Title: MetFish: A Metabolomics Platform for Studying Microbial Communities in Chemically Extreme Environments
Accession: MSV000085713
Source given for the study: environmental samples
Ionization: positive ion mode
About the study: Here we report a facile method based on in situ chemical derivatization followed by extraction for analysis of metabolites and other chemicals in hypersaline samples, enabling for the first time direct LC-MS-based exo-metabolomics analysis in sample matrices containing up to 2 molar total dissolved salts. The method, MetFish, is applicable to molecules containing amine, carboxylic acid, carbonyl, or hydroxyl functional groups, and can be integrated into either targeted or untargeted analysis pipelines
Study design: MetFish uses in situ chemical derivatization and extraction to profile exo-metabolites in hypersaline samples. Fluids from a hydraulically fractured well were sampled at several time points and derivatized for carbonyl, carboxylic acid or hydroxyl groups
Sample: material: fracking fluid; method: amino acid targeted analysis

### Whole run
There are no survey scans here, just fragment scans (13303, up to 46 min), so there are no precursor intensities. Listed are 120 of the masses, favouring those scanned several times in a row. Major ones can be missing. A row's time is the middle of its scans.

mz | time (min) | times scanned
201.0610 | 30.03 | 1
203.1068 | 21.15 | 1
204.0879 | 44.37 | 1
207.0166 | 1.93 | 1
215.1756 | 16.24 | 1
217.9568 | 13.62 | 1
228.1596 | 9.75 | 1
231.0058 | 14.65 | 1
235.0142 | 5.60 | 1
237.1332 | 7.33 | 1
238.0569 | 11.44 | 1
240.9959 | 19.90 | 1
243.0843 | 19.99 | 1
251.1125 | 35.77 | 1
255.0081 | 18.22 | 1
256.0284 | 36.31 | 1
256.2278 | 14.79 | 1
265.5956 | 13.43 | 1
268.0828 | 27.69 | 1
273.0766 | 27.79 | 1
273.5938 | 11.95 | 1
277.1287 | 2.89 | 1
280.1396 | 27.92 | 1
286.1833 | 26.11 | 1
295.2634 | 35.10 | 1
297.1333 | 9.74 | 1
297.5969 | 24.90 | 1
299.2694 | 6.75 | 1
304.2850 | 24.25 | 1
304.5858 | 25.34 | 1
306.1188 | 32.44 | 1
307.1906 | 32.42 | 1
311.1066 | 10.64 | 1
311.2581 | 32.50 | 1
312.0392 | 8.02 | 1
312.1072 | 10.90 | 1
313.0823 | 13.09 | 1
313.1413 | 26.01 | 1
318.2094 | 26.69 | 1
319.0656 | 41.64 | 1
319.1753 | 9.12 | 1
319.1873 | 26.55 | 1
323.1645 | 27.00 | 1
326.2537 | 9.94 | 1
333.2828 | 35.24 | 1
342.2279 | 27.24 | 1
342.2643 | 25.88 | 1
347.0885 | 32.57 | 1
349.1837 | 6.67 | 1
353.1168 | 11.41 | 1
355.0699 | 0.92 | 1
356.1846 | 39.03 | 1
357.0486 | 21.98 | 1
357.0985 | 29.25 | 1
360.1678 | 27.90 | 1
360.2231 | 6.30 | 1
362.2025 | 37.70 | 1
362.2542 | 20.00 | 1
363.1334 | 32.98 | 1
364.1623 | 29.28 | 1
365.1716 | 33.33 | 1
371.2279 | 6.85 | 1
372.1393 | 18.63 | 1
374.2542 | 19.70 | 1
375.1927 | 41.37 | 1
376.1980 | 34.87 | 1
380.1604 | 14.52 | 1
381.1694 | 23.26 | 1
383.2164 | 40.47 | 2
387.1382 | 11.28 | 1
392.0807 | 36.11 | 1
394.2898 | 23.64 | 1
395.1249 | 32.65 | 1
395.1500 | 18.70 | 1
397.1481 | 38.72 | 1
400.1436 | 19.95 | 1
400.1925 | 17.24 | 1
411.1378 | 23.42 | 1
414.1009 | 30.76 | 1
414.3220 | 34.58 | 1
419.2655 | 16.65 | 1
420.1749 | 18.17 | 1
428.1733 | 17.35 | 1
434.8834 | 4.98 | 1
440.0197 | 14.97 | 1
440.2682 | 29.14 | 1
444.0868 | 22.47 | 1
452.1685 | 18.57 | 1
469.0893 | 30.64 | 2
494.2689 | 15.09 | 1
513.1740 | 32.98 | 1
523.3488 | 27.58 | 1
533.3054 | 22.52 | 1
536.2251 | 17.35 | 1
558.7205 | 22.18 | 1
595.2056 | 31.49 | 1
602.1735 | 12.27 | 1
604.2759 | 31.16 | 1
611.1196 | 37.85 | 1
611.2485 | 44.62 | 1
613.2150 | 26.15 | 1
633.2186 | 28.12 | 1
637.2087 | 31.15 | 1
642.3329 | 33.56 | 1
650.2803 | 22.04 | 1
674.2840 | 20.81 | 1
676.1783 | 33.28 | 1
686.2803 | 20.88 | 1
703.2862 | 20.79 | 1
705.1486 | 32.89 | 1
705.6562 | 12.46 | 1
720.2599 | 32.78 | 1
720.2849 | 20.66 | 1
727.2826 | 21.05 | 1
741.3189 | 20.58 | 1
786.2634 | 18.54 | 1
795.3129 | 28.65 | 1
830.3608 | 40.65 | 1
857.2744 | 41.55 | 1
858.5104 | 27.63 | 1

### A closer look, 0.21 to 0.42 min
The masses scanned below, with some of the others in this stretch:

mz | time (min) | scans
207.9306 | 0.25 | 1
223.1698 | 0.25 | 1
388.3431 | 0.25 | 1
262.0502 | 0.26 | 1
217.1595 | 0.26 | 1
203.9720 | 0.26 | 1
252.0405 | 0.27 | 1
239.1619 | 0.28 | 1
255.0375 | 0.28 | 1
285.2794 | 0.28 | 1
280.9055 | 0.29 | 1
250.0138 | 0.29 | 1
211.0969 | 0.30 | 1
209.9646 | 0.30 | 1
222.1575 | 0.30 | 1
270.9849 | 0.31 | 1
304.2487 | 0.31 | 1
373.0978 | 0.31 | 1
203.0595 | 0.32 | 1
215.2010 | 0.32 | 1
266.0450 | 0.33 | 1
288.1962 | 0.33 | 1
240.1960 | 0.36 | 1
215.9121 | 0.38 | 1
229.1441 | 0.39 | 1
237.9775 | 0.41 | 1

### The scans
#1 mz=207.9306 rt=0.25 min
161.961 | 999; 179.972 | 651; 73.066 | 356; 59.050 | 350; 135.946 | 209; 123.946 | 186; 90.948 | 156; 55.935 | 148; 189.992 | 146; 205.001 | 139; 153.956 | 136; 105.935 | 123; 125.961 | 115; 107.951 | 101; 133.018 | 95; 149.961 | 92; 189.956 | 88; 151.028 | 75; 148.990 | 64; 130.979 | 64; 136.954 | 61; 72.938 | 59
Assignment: Likely inorganic or metal-containing ion.

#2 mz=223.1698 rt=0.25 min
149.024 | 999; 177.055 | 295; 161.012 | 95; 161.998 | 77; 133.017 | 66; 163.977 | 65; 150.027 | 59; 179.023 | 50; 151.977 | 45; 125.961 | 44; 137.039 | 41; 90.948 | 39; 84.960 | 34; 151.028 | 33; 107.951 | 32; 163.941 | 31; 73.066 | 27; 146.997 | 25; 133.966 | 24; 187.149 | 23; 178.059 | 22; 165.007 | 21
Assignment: C14H23O2+; most likely C14H22O2 as [M+H]+. No structure assigned. Some main peaks are unassigned, so the spectrum may be mixed.

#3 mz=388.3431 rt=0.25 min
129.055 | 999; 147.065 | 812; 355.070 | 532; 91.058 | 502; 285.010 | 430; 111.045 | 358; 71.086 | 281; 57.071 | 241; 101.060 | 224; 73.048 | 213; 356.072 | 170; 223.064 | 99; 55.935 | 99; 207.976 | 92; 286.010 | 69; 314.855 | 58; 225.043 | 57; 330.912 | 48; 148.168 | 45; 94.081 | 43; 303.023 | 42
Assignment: C22H46NO4+; most likely C22H42O4 as [M+NH4]+. No structure assigned.
Peak formulas, by exact mass:
  147.065 = C6H11O4+
  129.055 = C6H9O3+
  111.045 = C6H7O2+
  101.060 = C5H9O2+
  71.086 = C5H11+
  57.071 = C4H9+
Ranked candidates for C22H42O4 [M+NH4]+:
  Di(2-ethylhexyl) adipate, CCCCC(CC)COC(=O)CCCCC(=O)OCC(CC)CCCC: 18%
  6-hexadecan-7-yloxy-6-oxohexanoic acid, CCCCCCCCCC(CCCCCC)OC(=O)CCCCC(=O)O: 8%
  dioctan-2-yl hexanedioate, CCCCCCC(C)OC(=O)CCCCC(=O)OC(C)CCCCCC: 7%
  Dioctyl adipate, CCCCCCCCOC(=O)CCCCC(=O)OCCCCCCCC: 4%
  none of these: 63%

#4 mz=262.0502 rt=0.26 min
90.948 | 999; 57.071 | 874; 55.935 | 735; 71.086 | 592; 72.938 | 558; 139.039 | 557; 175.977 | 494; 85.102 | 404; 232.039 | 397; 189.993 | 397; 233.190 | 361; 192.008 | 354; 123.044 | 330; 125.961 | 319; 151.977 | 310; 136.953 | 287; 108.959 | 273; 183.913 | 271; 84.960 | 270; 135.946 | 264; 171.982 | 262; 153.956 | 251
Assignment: Likely inorganic or metal-containing ion.

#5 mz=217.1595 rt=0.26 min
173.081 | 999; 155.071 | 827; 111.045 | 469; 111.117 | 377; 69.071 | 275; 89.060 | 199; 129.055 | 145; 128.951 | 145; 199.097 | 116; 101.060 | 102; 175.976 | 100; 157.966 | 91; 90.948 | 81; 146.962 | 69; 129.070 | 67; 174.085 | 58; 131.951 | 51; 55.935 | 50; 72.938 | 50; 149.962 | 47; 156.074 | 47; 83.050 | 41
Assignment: Tentative composition C15H21O+. Some main peaks are unassigned, so the spectrum may be mixed.

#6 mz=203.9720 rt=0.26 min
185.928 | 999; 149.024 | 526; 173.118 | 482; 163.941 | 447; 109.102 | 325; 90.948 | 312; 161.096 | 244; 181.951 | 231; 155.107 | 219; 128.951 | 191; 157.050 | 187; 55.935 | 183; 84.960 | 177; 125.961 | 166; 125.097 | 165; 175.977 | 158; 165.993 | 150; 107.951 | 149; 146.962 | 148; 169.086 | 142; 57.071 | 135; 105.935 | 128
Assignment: Probably not a sample metabolite as such: iron adduct ion, FeC5H8O5+.

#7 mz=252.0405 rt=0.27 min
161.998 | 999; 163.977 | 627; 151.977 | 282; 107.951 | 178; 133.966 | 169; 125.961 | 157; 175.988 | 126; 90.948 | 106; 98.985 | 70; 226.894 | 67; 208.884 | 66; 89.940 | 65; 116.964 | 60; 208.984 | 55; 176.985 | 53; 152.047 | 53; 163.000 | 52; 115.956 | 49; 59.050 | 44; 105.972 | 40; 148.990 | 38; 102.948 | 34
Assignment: Likely inorganic or metal-containing ion.

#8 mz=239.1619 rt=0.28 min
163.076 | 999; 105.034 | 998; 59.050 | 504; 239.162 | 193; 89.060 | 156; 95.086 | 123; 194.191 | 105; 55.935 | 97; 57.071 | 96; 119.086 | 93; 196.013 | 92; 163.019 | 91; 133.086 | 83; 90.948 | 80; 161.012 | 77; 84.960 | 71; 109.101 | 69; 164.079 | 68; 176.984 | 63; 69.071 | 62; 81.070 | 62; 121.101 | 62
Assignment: Tentative composition C12H24NaO3+. The call may need more than this one scan.

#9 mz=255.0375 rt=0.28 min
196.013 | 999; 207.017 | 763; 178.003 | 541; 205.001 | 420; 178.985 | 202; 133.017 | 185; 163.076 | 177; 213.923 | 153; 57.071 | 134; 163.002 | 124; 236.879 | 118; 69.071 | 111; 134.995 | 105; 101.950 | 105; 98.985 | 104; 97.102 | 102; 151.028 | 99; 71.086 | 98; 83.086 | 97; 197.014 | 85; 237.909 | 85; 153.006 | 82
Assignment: Likely metal adduct ion.

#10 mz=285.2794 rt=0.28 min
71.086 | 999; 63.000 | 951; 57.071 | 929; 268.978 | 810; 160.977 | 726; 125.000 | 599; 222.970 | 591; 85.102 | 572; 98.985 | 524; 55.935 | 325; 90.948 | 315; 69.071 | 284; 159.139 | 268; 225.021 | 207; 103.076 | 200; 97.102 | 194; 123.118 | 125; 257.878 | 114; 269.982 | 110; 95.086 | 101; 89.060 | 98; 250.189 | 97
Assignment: C18H37O2+; most likely C18H36O2 as [M+H]+. No structure assigned. Some main peaks are unassigned, so the spectrum may be mixed.

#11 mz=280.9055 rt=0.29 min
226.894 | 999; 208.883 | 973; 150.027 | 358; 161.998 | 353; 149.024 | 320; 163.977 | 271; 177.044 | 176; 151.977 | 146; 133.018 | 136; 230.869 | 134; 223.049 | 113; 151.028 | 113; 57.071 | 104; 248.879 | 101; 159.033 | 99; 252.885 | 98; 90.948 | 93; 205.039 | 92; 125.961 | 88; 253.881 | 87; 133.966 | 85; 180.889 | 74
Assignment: Neutral losses: CH4O to 248.879. Low-mass fragments fit 57.071 C4H9+. No formula scored well. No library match.

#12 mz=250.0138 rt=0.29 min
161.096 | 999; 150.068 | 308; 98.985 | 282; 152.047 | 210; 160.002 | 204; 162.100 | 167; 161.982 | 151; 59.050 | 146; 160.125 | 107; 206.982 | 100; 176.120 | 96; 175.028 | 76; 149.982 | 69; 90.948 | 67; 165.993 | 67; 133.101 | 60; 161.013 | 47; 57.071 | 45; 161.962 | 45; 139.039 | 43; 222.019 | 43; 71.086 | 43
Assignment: Low-mass fragments fit 59.050 C3H7O+. No formula scored well. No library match.

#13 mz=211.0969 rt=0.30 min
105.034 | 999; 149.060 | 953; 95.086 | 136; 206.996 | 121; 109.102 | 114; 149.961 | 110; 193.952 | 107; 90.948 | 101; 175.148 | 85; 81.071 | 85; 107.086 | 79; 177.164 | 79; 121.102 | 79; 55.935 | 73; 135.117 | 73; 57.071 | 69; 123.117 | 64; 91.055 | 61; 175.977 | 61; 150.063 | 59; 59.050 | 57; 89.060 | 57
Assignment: C11H15O4+; most likely C11H14O4 as [M+H]+. No structure assigned.
Peak formulas, by exact mass:
  149.060 = C9H9O2+ (loss of C2H6O2)
  123.117 = C9H15+ (loss of C2O4)
  121.102 = C9H13+ (loss of C2H2O4)
  109.102 = C8H13+
  107.086 = C8H11+
  105.034 = C7H5O+
  95.086 = C7H11+
  91.055 = C7H7+
  89.060 = C4H9O2+
  81.071 = C6H9+
  59.050 = C3H7O+
  57.071 = C4H9+
Ranked candidates for C11H14O4 [M+H]+:
  2-(2-Hydroxyethoxy)ethyl benzoate, O=C(OCCOCCO)c1ccccc1: 37%
  2-(methoxymethoxy)ethyl benzoate, COCOCCOC(=O)c1ccccc1: 3%
  none of these: 60%

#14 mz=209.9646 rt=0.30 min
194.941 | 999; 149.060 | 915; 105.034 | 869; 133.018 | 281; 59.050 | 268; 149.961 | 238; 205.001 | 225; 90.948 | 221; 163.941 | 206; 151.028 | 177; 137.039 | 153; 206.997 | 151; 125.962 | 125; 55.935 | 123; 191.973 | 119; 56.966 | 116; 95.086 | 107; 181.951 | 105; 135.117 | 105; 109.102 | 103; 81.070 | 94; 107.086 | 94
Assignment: No formula scored well. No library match.

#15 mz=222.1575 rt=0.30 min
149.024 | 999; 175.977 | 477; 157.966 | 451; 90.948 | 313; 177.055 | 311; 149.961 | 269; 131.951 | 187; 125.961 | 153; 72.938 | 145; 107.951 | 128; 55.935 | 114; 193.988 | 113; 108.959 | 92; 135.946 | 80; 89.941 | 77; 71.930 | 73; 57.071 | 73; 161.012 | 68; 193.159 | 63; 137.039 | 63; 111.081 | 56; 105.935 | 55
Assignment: Low-mass fragments fit 111.081 C7H11O+, 57.071 C4H9+. No formula scored well. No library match.

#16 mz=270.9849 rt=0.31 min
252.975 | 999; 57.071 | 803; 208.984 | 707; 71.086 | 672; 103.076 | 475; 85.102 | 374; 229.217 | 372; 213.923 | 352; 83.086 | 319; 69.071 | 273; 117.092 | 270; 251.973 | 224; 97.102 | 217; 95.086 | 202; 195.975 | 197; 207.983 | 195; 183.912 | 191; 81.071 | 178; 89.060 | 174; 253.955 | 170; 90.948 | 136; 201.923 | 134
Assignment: Neutral losses: H2O to 252.975. Low-mass fragments fit 69.071 C5H9+, 57.071 C4H9+. No formula scored well. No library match.

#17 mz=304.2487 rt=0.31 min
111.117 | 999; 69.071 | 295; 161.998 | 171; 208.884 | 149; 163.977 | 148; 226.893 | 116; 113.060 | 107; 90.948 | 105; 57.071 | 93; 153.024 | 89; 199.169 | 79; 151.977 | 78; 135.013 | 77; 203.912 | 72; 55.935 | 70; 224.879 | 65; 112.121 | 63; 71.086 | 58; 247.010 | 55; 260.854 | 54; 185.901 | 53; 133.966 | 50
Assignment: Tentatively 2,2,4-Trimethyl-1,3-pentadienol diisobutyrate, CC(C)C(=O)OCC(C)(C)C(OC(=O)C(C)C)C(C)C (C16H30O4, [M+NH4]+). Class: Carboxylic acids and derivatives.
Peak formulas, by exact mass:
  199.169 = C12H23O2+
  113.060 = C6H9O2+
  111.117 = C8H15+
  71.086 = C5H11+
  69.071 = C5H9+
  57.071 = C4H9+
Ranked candidates for C16H30O4 [M+NH4]+:
  2,2,4-Trimethyl-1,3-pentadienol diisobutyrate, CC(C)C(=O)OCC(C)(C)C(OC(=O)C(C)C)C(C)C: 62%
  none of these: 38%

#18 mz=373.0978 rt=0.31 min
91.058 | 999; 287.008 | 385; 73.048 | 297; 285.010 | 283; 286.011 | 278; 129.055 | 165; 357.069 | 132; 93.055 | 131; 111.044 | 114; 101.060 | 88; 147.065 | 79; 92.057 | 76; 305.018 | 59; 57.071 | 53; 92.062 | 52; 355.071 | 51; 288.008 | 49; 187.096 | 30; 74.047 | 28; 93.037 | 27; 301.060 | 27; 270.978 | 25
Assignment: Low-mass fragments fit 111.044 C6H7O2+, 101.060 C5H9O2+, 93.055 C3H9O3+, 57.071 C4H9+. No formula scored well. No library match.

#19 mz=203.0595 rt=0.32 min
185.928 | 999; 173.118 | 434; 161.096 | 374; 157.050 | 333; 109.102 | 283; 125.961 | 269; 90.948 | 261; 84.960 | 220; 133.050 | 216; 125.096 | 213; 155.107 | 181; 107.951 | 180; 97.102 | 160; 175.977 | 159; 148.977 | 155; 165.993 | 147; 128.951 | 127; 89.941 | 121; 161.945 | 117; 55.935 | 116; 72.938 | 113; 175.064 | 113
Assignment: Neutral losses: CO to 175.064. No formula scored well. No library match.

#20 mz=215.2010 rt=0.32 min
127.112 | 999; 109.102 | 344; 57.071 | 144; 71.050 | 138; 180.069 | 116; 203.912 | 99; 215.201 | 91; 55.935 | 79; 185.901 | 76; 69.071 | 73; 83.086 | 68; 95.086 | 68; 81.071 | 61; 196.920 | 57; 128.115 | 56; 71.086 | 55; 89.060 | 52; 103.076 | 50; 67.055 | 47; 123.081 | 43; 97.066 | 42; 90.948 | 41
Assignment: C13H27O2+; most likely C13H26O2 as [M+H]+. No structure assigned.
Peak formulas, by exact mass:
  215.201 = C13H27O2+ (precursor)
  127.112 = C8H15O+ (loss of C5H12O)
  109.102 = C8H13+
  103.076 = C5H11O2+
  97.066 = C6H9O+
  95.086 = C7H11+
  83.086 = C6H11+
  81.071 = C6H9+
  71.086 = C5H11+
  71.050 = C4H7O+
  69.071 = C5H9+
  67.055 = C5H7+
  57.071 = C4H9+

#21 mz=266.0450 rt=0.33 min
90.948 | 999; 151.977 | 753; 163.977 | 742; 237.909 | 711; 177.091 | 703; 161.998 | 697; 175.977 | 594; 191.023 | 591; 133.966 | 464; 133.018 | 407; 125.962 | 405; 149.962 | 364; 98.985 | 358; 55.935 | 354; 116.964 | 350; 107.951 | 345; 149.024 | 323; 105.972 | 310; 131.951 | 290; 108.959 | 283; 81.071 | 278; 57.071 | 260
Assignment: Likely inorganic or metal-containing ion.

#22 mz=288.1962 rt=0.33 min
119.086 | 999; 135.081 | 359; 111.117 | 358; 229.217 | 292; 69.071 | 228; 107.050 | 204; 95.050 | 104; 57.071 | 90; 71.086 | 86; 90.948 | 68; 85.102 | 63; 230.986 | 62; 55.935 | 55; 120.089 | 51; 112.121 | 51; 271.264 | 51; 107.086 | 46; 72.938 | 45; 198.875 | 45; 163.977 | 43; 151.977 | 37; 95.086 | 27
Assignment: C18H26NO2+; most likely C18H22O2 as [M+NH4]+. No structure assigned.
Peak formulas, by exact mass:
  135.081 = C9H11O+
  119.086 = C9H11+
  111.117 = C8H15+
  107.086 = C8H11+
  107.050 = C7H7O+
  95.050 = C6H7O+
  85.102 = C6H13+
  71.086 = C5H11+
  69.071 = C5H9+
  57.071 = C4H9+

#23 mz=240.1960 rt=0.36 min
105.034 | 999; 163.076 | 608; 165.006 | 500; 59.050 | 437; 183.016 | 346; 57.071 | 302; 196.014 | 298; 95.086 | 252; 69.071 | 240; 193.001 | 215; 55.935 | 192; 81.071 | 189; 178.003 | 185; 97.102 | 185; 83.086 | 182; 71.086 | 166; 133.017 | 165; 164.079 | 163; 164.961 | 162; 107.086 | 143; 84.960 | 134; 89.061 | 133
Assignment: C14H26NO2+; most likely C14H22O2 as [M+NH4]+. No structure assigned.
Peak formulas, by exact mass:
  107.086 = C8H11+
  105.034 = C7H5O+
  97.102 = C7H13+
  95.086 = C7H11+
  83.086 = C6H11+
  81.071 = C6H9+
  71.086 = C5H11+
  69.071 = C5H9+
  59.050 = C3H7O+
  57.071 = C4H9+

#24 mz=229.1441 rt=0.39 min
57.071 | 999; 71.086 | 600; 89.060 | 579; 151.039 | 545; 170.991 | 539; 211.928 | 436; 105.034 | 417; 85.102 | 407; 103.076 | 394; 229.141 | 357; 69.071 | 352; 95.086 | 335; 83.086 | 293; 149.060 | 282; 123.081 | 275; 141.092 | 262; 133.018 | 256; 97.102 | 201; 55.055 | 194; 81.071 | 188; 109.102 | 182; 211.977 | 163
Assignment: C12H21O4+; most likely C12H20O4 as [M+H]+. No structure assigned.
Peak formulas, by exact mass:
  149.060 = C9H9O2+
  141.092 = C8H13O2+ (loss of C4H8O2)
  123.081 = C8H11O+
  109.102 = C8H13+
  105.034 = C7H5O+
  103.076 = C5H11O2+
  97.102 = C7H13+
  95.086 = C7H11+
  89.060 = C4H9O2+
  85.102 = C6H13+
  83.086 = C6H11+
  81.071 = C6H9+
  71.086 = C5H11+
  69.071 = C5H9+
  57.071 = C4H9+
  55.055 = C4H7+

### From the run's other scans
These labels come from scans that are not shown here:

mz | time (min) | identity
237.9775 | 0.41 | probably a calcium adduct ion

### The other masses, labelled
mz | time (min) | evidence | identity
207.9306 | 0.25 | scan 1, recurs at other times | probably an inorganic or metal-containing ion (perhaps background, or a peak's tail)
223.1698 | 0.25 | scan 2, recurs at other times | probably C14H22O2 [M+H]+ (the spectrum may be mixed) (perhaps background, or a peak's tail)
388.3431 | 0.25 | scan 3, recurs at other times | probably C22H42O4 [M+NH4]+ (perhaps background, or a peak's tail)
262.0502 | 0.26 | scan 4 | probably an inorganic or metal-containing ion
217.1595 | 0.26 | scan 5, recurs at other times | tentatively C15H21O+ (the spectrum may be mixed) (perhaps background, or a peak's tail)
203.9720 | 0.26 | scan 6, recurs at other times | probably an iron adduct ion (perhaps background, or a peak's tail)
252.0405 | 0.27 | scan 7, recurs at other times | probably an inorganic or metal-containing ion (perhaps background, or a peak's tail)
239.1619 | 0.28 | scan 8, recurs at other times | tentatively C12H24NaO3+ (perhaps background, or a peak's tail)
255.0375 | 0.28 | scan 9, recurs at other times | probably a metal adduct ion (perhaps background, or a peak's tail)
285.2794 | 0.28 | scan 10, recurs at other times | probably C18H36O2 [M+H]+ (the spectrum may be mixed) (perhaps background, or a peak's tail)
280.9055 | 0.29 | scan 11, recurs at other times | not assigned (perhaps background, or a peak's tail)
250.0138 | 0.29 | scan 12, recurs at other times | not assigned (perhaps background, or a peak's tail)
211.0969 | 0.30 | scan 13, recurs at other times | probably C11H14O4 [M+H]+ (perhaps background, or a peak's tail)
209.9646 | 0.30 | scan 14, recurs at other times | not assigned (perhaps background, or a peak's tail)
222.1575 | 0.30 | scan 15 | not assigned
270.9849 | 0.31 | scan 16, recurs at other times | not assigned (perhaps background, or a peak's tail)
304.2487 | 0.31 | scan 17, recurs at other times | tentatively 2,2,4-Trimethyl-1,3-pentadienol diisobutyrate, C16H30O4 [M+NH4]+, usually a lab contaminant (perhaps background, or a peak's tail)
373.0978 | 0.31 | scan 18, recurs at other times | not assigned (perhaps background, or a peak's tail)
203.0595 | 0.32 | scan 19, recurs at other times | not assigned (perhaps background, or a peak's tail)
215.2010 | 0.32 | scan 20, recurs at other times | probably C13H26O2 [M+H]+ (perhaps background, or a peak's tail)
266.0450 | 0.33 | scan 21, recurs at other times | probably an inorganic or metal-containing ion (perhaps background, or a peak's tail)
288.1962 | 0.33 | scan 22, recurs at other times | probably C18H22O2 [M+NH4]+ (perhaps background, or a peak's tail)
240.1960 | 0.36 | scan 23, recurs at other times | probably C14H22O2 [M+NH4]+ (perhaps background, or a peak's tail)
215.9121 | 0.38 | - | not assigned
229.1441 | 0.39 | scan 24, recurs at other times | probably C12H20O4 [M+H]+ (perhaps background, or a peak's tail)